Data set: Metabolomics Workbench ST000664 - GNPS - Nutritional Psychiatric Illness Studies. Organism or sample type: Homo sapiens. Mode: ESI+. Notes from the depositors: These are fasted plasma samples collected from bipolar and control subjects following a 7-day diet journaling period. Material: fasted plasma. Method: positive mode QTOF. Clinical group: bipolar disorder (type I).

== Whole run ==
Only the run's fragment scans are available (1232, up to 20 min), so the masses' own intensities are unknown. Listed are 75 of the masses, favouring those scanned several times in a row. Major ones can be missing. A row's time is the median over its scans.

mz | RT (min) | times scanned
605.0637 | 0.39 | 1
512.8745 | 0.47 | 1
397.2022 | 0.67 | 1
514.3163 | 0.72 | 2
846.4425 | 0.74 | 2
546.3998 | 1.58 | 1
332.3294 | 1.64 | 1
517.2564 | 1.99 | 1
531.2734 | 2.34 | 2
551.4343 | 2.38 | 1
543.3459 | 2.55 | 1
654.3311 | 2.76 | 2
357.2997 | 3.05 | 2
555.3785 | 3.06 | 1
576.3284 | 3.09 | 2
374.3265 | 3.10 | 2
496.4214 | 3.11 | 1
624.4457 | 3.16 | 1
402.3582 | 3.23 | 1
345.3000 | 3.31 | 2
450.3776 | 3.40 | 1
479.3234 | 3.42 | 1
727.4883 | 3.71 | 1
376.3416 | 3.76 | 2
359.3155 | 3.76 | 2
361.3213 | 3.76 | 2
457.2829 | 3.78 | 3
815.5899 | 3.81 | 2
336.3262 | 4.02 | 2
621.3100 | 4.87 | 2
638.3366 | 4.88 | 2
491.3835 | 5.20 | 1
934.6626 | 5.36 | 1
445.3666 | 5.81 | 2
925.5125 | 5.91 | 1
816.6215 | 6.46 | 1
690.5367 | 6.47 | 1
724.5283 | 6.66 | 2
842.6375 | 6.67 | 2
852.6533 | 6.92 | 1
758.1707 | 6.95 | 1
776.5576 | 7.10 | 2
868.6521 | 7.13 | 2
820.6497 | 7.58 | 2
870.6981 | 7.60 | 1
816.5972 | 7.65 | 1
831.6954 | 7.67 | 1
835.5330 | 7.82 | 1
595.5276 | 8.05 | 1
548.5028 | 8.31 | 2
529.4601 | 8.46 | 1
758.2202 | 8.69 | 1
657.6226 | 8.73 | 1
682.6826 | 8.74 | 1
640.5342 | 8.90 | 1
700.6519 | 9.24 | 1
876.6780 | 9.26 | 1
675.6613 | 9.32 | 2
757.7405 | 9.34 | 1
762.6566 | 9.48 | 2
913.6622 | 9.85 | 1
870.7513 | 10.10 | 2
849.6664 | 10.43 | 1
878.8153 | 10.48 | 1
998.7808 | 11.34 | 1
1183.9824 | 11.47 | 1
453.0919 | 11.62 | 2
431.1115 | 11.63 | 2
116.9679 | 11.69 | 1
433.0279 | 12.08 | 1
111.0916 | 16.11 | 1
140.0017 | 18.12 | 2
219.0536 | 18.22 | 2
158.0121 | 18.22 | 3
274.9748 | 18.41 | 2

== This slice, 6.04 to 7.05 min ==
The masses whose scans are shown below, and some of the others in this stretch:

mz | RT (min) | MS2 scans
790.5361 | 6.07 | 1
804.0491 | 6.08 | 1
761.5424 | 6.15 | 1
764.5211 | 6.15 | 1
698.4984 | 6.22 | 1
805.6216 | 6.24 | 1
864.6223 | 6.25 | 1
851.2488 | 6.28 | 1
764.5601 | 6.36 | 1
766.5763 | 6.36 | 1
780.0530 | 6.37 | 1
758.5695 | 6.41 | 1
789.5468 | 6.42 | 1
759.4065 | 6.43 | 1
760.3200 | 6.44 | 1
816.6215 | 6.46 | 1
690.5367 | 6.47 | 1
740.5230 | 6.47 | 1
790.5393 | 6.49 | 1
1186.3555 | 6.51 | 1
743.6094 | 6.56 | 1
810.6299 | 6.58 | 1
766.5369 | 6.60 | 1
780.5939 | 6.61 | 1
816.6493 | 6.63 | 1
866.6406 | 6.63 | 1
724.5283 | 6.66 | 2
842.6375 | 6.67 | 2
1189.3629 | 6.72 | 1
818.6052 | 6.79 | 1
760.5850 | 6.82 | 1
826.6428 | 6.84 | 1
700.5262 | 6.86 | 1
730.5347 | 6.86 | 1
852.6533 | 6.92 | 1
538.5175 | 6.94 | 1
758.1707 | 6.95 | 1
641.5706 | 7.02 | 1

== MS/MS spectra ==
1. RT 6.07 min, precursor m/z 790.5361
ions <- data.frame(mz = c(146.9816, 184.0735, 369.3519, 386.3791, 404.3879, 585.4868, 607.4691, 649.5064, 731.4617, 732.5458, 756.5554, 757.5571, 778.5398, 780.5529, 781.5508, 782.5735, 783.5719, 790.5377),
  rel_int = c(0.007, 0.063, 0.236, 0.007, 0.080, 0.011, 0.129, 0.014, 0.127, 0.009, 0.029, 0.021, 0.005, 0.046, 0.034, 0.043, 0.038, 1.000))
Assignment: Tentative composition C43H78NNaO8P+.
Assigned peaks: m/z 731.4617 C40H69NaO8P+ (loss of C3H9N) | m/z 790.5377 precursor

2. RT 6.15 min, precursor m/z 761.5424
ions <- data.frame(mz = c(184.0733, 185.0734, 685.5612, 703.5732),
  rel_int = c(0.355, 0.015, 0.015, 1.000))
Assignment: Tentative composition C40H78N2O9P+. This scan alone may not settle the call.

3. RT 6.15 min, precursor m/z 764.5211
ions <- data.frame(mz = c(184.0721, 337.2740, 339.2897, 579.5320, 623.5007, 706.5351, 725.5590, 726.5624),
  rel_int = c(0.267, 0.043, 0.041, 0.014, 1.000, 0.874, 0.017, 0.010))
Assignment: Tentative composition C43H75NO8P+. Confidence 0.86. Likely class: Glycerophospholipids.
Assigned peaks: m/z 337.2740 C21H37O3+ | m/z 339.2897 C21H39O3+

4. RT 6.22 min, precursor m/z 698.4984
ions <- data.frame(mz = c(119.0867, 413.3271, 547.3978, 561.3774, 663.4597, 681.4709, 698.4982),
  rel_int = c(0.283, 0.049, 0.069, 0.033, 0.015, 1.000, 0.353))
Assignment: Tentative composition C42H68NO7+. Confidence 0.58.
Ranked candidates for C42H64O7 [M+NH4]+: CCCCCCCCCCCCCCCCCC(=O)OCC(O)C1OC(c2ccc(C)c(C)c2)OC2COC(c3ccc(C)c(C)c3)OC21 (0.14) | other (0.86)
Assigned peaks: m/z 119.0867 C9H11+ | m/z 413.3271 C24H45O5+ | m/z 547.3978 C33H55O6+ | m/z 681.4709 C42H65O7+ (loss of NH3) | m/z 698.4982 precursor

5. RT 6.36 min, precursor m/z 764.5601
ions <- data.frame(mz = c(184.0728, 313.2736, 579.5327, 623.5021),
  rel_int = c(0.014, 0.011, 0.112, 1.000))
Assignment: Tentative composition C44H79NO7P+. This scan alone may not settle the call. Confidence 0.58.

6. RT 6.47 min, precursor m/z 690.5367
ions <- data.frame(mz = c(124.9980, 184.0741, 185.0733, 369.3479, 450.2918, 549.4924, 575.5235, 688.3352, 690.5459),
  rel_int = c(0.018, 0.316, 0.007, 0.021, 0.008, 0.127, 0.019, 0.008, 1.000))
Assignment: A weak lead: PC O-30:1, C38H76NO7P, [M+H]+. This scan alone may not settle the call. Confidence 0.63.
Assigned peaks: m/z 184.0741 C5H15NO4P+ | m/z 549.4924 C35H65O4+ | m/z 690.5459 precursor

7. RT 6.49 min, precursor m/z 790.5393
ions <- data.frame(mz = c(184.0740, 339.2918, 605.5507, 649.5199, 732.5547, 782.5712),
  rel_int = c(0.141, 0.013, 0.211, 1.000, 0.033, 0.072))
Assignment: Tentative composition C45H77NO8P+. Confidence 0.89. Likely class: Glycerophospholipids.
Assigned peaks: m/z 184.0740 C5H15NO4P+ | m/z 605.5507 C39H73O4+ | m/z 649.5199 C43H69O4+

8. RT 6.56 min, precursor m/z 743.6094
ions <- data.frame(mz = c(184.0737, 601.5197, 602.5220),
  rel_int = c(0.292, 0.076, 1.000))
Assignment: Likely the lipid SM 37:2;O2 (C42H83N2O6P, [M+H]+). This scan alone may not settle the call. Confidence 0.87.
Assigned peaks: m/z 184.0737 C5H15NO4P+

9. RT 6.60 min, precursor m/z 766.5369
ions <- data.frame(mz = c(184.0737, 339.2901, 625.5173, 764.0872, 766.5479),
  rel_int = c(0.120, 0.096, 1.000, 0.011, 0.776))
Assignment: Composition C43H77NO8P+; not identified further.

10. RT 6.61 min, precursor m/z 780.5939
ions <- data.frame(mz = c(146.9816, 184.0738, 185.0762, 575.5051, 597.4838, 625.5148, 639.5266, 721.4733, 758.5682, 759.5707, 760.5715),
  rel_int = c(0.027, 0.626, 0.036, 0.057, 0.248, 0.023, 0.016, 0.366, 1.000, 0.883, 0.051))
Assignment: Tentative composition C42H84N3NaO6P+. This ion alone may not settle the call.

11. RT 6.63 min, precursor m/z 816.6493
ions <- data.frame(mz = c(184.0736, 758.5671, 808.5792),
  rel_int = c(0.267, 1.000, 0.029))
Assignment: Likely formula C46H90NO8P ([M+H]+, ion C46H91NO8P+). Confidence 0.70.
Assigned peaks: m/z 184.0736 C5H15NO4P+ | m/z 758.5671 C42H81NO8P+ (loss of C4H10)

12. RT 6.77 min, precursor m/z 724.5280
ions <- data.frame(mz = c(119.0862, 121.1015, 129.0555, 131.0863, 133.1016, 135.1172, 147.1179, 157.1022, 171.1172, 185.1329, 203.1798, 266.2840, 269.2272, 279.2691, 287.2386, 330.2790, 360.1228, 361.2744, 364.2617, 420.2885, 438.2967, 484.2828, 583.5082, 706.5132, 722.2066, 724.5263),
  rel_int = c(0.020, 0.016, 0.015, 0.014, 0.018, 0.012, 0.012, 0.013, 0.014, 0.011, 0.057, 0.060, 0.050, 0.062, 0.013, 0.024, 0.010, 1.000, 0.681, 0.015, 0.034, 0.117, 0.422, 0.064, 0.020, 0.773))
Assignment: A weak lead: PE O-36:5, C41H74NO7P, [M+H]+. Confidence 0.59.
Assigned peaks: m/z 203.1798 C15H23+ | m/z 266.2840 C18H36N+ | m/z 269.2272 C20H29+ | m/z 279.2691 C19H35O+ | m/z 361.2744 C23H37O3+ | m/z 484.2828 C25H43NO6P+ | m/z 583.5082 C39H67O3+ | m/z 706.5132 C41H73NO6P+ (loss of H2O) | m/z 724.5263 precursor

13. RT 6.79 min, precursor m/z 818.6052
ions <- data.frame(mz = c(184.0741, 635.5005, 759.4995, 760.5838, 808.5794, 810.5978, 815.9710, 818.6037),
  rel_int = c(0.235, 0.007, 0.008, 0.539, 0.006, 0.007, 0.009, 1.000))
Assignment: Likely formula C48H84NO7P ([M+H]+, ion C48H85NO7P+). Confidence 0.80.
Assigned peaks: m/z 184.0741 C5H15NO4P+ | m/z 818.6037 precursor

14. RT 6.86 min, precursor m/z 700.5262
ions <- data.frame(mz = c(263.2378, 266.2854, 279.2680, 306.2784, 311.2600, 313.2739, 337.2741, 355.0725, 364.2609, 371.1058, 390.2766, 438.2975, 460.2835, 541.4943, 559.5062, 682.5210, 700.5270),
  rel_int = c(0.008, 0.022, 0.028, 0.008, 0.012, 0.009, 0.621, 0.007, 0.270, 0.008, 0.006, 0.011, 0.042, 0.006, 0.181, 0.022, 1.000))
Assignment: A weak lead: PE O-34:3, C39H74NO7P, [M+H]+. Confidence 0.58.
Assigned peaks: m/z 279.2680 C19H35O+ | m/z 337.2741 C21H37O3+ | m/z 364.2609 C18H39NO4P+ | m/z 460.2835 C23H43NO6P+ | m/z 559.5062 C37H67O3+ | m/z 700.5270 precursor

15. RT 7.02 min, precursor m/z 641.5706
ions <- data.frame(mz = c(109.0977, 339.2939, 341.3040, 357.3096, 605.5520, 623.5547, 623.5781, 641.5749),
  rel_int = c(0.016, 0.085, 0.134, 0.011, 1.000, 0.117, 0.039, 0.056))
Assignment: Tentative composition C39H77O6+.
Assigned peaks: m/z 341.3040 C21H41O3+ | m/z 605.5520 C39H73O4+ (loss of 2 H2O) | m/z 641.5749 precursor

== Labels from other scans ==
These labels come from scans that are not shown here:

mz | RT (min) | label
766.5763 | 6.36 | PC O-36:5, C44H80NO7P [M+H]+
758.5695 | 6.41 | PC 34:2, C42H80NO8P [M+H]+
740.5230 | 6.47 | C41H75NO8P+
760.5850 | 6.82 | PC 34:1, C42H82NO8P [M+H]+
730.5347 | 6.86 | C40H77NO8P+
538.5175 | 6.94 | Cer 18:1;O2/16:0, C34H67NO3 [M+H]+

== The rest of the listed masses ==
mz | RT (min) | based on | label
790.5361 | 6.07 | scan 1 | tentatively C43H78NNaO8P+
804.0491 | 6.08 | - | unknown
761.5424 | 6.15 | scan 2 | tentatively C40H78N2O9P+
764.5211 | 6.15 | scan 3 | tentatively C43H75NO8P+
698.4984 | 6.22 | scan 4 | tentatively C42H68NO7+
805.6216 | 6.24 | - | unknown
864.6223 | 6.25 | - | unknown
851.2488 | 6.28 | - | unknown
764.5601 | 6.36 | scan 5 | tentatively C44H79NO7P+
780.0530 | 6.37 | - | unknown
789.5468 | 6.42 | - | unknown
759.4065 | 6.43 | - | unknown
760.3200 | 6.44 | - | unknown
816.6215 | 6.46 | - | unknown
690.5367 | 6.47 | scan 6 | tentatively PC O-30:1, C38H76NO7P [M+H]+
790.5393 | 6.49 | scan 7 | tentatively C45H77NO8P+
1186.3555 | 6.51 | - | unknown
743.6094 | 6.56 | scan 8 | likely SM 37:2;O2, C42H83N2O6P [M+H]+
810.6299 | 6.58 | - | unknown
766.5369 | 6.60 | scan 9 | probably C43H77NO8P+
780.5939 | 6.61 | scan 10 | tentatively C42H84N3NaO6P+
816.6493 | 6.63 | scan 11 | probably C46H90NO8P [M+H]+
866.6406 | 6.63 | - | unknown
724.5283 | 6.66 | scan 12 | tentatively PE O-36:5, C41H74NO7P [M+H]+
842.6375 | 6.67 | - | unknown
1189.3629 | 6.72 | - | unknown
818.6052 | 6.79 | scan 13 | probably C48H84NO7P [M+H]+
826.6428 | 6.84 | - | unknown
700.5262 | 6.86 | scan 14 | tentatively PE O-34:3, C39H74NO7P [M+H]+
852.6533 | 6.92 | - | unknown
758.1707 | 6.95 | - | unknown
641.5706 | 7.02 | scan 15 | tentatively C39H77O6+